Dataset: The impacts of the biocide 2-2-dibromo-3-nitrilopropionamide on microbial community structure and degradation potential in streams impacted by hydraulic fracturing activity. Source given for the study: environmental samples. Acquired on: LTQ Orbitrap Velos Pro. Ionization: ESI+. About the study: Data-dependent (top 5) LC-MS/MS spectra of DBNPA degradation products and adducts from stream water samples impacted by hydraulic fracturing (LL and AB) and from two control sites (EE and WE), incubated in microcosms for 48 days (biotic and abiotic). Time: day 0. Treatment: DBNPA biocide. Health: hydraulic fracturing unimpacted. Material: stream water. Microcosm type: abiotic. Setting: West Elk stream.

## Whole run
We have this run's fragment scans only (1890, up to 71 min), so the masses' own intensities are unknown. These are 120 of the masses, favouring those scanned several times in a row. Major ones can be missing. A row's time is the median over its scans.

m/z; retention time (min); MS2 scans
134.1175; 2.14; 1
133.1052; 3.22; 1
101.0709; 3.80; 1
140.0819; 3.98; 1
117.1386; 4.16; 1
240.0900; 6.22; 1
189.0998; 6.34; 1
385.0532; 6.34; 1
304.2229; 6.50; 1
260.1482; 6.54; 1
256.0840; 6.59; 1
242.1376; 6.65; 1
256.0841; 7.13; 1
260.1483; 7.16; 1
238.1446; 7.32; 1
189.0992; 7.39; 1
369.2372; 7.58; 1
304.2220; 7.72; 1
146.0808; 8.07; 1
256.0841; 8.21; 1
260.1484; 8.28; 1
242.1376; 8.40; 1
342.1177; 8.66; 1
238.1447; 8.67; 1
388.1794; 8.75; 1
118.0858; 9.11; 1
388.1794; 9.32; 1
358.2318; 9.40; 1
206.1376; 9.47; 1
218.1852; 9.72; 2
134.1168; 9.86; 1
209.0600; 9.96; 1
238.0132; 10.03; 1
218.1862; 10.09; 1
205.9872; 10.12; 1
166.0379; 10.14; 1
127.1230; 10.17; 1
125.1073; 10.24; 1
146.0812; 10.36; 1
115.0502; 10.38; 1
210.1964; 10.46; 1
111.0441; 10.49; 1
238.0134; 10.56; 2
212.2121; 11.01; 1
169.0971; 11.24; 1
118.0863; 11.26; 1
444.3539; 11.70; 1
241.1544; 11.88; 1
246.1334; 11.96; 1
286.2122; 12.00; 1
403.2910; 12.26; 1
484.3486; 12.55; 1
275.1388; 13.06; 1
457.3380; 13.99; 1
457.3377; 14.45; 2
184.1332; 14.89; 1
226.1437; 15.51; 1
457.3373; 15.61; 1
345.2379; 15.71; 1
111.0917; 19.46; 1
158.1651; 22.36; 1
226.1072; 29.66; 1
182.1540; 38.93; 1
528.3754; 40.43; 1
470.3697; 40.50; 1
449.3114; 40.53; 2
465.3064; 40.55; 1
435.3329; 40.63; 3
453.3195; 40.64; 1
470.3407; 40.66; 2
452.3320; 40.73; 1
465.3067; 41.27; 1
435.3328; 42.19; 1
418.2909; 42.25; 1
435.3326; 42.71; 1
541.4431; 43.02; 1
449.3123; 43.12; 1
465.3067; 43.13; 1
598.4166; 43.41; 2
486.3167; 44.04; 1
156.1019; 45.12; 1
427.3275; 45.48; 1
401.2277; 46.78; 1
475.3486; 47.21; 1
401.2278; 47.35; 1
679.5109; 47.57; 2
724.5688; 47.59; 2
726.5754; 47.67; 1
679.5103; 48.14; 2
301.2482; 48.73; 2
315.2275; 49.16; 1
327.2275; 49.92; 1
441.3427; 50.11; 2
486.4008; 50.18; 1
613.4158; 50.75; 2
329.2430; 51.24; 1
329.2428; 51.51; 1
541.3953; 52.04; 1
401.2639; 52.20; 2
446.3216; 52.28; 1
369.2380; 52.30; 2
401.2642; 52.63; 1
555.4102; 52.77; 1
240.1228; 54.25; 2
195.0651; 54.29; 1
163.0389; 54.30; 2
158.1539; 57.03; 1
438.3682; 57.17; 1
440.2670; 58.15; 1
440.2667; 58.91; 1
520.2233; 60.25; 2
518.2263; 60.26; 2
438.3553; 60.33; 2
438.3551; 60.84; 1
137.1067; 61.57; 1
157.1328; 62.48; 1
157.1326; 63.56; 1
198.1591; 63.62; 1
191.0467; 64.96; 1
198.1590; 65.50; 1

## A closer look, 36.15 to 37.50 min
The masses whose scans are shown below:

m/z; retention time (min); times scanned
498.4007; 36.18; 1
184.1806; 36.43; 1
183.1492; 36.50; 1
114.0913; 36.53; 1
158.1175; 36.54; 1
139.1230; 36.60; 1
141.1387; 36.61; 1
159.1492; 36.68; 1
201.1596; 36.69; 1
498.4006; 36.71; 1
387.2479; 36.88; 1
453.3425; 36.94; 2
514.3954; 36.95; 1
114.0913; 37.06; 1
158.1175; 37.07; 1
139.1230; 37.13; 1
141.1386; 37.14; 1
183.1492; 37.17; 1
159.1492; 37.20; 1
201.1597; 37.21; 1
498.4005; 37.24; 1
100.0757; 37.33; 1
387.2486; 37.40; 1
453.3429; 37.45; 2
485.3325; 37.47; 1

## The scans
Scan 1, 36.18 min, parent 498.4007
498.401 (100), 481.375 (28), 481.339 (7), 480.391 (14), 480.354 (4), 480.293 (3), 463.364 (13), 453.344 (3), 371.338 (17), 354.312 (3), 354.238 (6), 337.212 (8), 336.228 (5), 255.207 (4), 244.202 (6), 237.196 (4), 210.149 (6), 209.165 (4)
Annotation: Assigned product ions: 481.375 C26H49N4O4+, 480.391 C26H50N5O3+, 463.364 C26H47N4O3+, 371.338 C20H43N4O2+, 354.238 C18H32N3O4+, 244.202 C12H26N3O2+. Ion C26H52N5O4+, likely [M+H]+ of C26H51N5O4; structure open.

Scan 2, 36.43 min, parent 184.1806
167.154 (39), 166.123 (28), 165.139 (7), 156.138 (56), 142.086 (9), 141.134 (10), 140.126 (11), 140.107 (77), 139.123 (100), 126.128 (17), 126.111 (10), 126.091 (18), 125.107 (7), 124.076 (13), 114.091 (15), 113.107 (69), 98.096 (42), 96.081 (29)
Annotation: Assigned product ions: 167.154 C10H19N2+, 139.123 C8H15N2+, 126.128 C8H16N+, 113.107 C6H13N2+, 98.096 C6H12N+, 96.081 C6H10N+. Composition C10H22N3+; not identified further.

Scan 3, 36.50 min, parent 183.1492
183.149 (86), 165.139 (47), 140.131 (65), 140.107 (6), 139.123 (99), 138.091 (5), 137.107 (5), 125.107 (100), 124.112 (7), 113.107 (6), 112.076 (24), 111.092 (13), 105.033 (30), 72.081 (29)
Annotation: Peaks explained: 165.139 C10H17N2+, 139.123 C8H15N2+, 125.107 C7H13N2+. Composition C10H19N2O+; not identified further.

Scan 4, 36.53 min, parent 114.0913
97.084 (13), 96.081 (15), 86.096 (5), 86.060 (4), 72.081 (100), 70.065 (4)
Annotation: Fragment formulas: 96.081 C6H10N+, 86.096 C5H12N+, 86.060 C4H8NO+, 72.081 C4H10N+, 70.065 C4H8N+. Composition C6H12NO+; not identified further.

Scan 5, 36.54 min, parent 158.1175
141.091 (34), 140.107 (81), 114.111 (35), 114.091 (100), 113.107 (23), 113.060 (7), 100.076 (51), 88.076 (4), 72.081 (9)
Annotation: Peaks explained: 140.107 C8H14NO+, 114.091 C6H12NO+, 100.076 C5H10NO+. Ion C8H16NO2+, likely [M+H]+ of C8H15NO2; structure open.

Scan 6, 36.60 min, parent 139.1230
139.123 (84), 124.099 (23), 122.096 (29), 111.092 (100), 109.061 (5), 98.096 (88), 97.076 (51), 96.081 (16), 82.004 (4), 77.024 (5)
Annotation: Assigned ions: 111.092 C6H11N2+, 98.096 C6H12N+, 97.076 C5H9N2+. Composition C8H15N2+; not identified further.

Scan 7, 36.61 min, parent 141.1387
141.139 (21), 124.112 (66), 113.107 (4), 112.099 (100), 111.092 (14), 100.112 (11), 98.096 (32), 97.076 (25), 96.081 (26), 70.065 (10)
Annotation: Assigned product ions: 124.112 C8H14N+, 98.096 C6H12N+. Ion C8H17N2+, likely [M+H]+ of C8H16N2; structure open.

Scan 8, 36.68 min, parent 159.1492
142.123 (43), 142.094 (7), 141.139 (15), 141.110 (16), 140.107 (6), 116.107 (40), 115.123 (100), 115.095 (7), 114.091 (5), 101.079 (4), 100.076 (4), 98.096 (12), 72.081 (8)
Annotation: Assigned product ions: 142.123 C8H16NO+, 116.107 C6H14NO+, 115.123 C6H15N2+. Ion C8H19N2O+, likely [M+H]+ of C8H18N2O; structure open.

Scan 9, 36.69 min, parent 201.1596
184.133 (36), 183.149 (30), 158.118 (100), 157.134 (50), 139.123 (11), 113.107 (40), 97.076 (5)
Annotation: Assigned ions: 158.118 C8H16NO2+, 157.134 C8H17N2O+. Composition C10H21N2O2+; not identified further.

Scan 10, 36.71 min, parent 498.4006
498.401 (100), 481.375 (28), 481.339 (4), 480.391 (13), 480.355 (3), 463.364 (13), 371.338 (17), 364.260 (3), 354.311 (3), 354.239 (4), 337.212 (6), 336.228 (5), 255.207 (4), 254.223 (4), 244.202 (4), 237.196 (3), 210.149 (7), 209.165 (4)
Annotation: Fragments: 481.375 C26H49N4O4+, 480.391 C26H50N5O3+, 463.364 C26H47N4O3+, 371.338 C20H43N4O2+. Ion C26H52N5O4+, likely [M+H]+ of C26H51N5O4; structure open.

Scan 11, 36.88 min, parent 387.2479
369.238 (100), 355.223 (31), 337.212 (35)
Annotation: Peaks explained: 369.238 C19H33N2O5+, 355.223 C18H31N2O5+, 337.212 C18H29N2O4+. Ion C19H35N2O6+, likely [M+H]+ of C19H34N2O6; structure open.
Ranked candidates for C19H34N2O6 [M+H]+: COC(=O)CCCCC(=O)NCCCCCCNC(=O)CCCCC(=O)O (in silico) (14%) | other (86%)

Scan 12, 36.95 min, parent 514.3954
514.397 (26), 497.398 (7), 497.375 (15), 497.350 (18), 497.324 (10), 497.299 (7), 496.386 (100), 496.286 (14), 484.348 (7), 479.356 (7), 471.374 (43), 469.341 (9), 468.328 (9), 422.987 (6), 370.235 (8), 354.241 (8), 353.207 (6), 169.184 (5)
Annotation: Fragment formulas: 496.386 C26H50N5O4+, 469.341 C24H45N4O5+, 370.235 C18H32N3O5+. Best ion formula, uncertain: C26H52N5O5+.

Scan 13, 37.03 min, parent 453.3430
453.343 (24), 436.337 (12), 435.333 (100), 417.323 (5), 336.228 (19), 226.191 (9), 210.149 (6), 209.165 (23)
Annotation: Tentatively O=C1CCCCC(=O)NCCCCCCNC(=O)CCCCC(=O)NCCCCCCN1 (C24H44N4O4, [M+H]+). Class: Lactams.
Ranked candidates for C24H44N4O4 [M+H]+: O=C1CCCCC(=O)NCCCCCCNC(=O)CCCCC(=O)NCCCCCCN1 (65%) | O=C1CCCCCNC(=O)CCCCCNC(=O)CCCCCNC(=O)CCCCCN1 (8%) | other (27%)

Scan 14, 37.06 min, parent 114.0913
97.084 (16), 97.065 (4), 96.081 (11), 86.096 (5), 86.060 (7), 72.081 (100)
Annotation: Peaks explained: 96.081 C6H10N+, 86.096 C5H12N+, 86.060 C4H8NO+, 72.081 C4H10N+. Composition C6H12NO+; not identified further.

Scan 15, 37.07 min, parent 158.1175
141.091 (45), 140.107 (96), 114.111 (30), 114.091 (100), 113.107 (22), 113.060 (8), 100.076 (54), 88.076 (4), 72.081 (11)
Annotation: Assigned ions: 140.107 C8H14NO+, 114.091 C6H12NO+, 100.076 C5H10NO+. Ion C8H16NO2+, likely [M+H]+ of C8H15NO2; structure open.

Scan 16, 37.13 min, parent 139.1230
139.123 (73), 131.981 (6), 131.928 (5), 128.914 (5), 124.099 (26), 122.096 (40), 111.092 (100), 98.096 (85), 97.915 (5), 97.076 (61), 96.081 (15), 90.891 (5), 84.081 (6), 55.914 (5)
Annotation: Fragments: 122.096 C8H12N+, 111.092 C6H11N2+, 98.096 C6H12N+, 97.076 C5H9N2+, 96.081 C6H10N+, 84.081 C5H10N+. Composition C8H15N2+; not identified further.

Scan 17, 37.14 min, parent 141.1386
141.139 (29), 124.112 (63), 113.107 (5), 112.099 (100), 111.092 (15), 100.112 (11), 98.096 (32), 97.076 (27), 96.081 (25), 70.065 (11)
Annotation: Fragments: 124.112 C8H14N+, 111.092 C6H11N2+, 98.096 C6H12N+, 97.076 C5H9N2+, 96.081 C6H10N+, 70.065 C4H8N+. Ion C8H17N2+, likely [M+H]+ of C8H16N2; structure open.

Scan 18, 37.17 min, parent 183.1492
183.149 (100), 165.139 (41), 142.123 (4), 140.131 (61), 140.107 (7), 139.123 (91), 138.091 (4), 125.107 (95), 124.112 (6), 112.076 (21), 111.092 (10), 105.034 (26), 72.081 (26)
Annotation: Fragments: 165.139 C10H17N2+, 139.123 C8H15N2+, 125.107 C7H13N2+. Composition C10H19N2O+; not identified further.

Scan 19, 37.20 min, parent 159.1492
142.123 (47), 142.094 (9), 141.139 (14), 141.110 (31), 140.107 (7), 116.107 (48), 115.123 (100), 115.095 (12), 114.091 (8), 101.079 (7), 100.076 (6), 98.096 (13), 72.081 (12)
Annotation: Peaks explained: 142.123 C8H16NO+, 116.107 C6H14NO+, 115.123 C6H15N2+. Ion C8H19N2O+, likely [M+H]+ of C8H18N2O; structure open.

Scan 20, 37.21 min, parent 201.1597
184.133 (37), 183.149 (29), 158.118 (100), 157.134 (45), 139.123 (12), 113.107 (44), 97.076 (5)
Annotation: Fragment formulas: 158.118 C8H16NO2+, 157.134 C8H17N2O+. Composition C10H21N2O2+; not identified further.

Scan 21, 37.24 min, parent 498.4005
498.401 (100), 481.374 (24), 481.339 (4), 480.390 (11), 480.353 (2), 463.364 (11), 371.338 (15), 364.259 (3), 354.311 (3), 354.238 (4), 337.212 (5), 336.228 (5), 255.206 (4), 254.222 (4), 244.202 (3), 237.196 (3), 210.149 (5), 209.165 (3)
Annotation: Peaks explained: 481.374 C26H49N4O4+, 463.364 C26H47N4O3+, 371.338 C20H43N4O2+. Ion C26H52N5O4+, likely [M+H]+ of C26H51N5O4; structure open.

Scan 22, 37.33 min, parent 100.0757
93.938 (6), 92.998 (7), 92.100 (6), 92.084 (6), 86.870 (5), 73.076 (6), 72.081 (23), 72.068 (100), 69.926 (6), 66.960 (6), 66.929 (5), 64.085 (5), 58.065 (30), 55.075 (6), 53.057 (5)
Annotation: Best ion formula, uncertain: C5H10NO+. The call may need more than this one scan. Some main peaks are unassigned, so the spectrum may be mixed.

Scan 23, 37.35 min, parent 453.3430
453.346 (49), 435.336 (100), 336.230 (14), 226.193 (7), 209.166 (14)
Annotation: Tentatively O=C1CCCCC(=O)NCCCCCCNC(=O)CCCCC(=O)NCCCCCCN1 (C24H44N4O4, [M+H]+). Class: Lactams.
Ranked candidates for C24H44N4O4 [M+H]+: O=C1CCCCC(=O)NCCCCCCNC(=O)CCCCC(=O)NCCCCCCN1 (65%) | O=C1CCCCCNC(=O)CCCCCNC(=O)CCCCCNC(=O)CCCCCN1 (8%) | other (27%)

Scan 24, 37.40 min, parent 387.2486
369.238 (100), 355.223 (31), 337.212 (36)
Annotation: Assigned ions: 369.238 C19H33N2O5+, 355.223 C18H31N2O5+, 337.212 C18H29N2O4+. Ion C19H35N2O6+, likely [M+H]+ of C19H34N2O6; structure open.
Ranked candidates for C19H34N2O6 [M+H]+: COC(=O)CCCCC(=O)NCCCCCCNC(=O)CCCCC(=O)O (in silico) (14%) | other (86%)

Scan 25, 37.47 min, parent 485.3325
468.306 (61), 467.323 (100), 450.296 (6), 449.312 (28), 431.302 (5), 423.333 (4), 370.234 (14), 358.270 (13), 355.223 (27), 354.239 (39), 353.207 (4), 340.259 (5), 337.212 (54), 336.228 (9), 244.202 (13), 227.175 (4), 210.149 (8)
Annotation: Assigned ions: 468.306 C24H42N3O6+, 467.323 C24H43N4O5+, 449.312 C24H41N4O4+, 355.223 C18H31N2O5+, 354.239 C18H32N3O4+, 337.212 C18H29N2O4+. Ion C24H45N4O6+, likely [M+H]+ of C24H44N4O6; structure open.

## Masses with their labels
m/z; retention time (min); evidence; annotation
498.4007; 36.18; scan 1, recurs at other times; probably C26H51N5O4 [M+H]+ (perhaps background, or a peak's tail)
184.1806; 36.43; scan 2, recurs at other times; C10H22N3+ (perhaps background, or a peak's tail)
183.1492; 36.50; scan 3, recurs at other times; C10H19N2O+ (perhaps background, or a peak's tail)
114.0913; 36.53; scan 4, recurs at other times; C6H12NO+ (perhaps background, or a peak's tail)
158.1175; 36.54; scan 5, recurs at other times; probably C8H15NO2 [M+H]+ (perhaps background, or a peak's tail)
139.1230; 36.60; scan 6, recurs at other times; C8H15N2+ (perhaps background, or a peak's tail)
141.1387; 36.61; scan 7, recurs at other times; probably C8H16N2 [M+H]+ (perhaps background, or a peak's tail)
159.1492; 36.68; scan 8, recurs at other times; probably C8H18N2O [M+H]+ (perhaps background, or a peak's tail)
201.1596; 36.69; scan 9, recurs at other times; C10H21N2O2+ (perhaps background, or a peak's tail)
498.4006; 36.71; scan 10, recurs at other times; probably C26H51N5O4 [M+H]+ (perhaps background, or a peak's tail)
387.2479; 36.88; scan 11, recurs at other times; probably C19H34N2O6 [M+H]+ (perhaps background, or a peak's tail)
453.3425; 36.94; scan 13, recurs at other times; tentatively O=C1CCCCC(=O)NCCCCCCNC(=O)CCCCC(=O)NCCCCCCN1, C24H44N4O4 [M+H]+, usually a lab contaminant (perhaps background, or a peak's tail)
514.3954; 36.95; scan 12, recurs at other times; tentatively C26H52N5O5+ (perhaps background, or a peak's tail)
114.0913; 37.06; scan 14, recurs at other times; C6H12NO+ (perhaps background, or a peak's tail)
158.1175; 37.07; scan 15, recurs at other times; probably C8H15NO2 [M+H]+ (perhaps background, or a peak's tail)
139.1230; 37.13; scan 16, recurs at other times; C8H15N2+ (perhaps background, or a peak's tail)
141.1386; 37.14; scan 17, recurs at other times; probably C8H16N2 [M+H]+ (perhaps background, or a peak's tail)
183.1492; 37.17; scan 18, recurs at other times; C10H19N2O+ (perhaps background, or a peak's tail)
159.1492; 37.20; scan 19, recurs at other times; probably C8H18N2O [M+H]+ (perhaps background, or a peak's tail)
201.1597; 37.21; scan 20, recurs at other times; C10H21N2O2+ (perhaps background, or a peak's tail)
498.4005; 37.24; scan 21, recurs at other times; probably C26H51N5O4 [M+H]+ (perhaps background, or a peak's tail)
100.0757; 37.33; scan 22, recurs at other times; tentatively C5H10NO+ (the spectrum may be mixed) (perhaps background, or a peak's tail)
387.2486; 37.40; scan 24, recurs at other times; probably C19H34N2O6 [M+H]+ (perhaps background, or a peak's tail)
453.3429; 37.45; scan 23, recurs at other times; tentatively O=C1CCCCC(=O)NCCCCCCNC(=O)CCCCC(=O)NCCCCCCN1, C24H44N4O4 [M+H]+, usually a lab contaminant (perhaps background, or a peak's tail)
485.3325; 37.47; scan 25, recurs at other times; probably C24H44N4O6 [M+H]+ (perhaps background, or a peak's tail)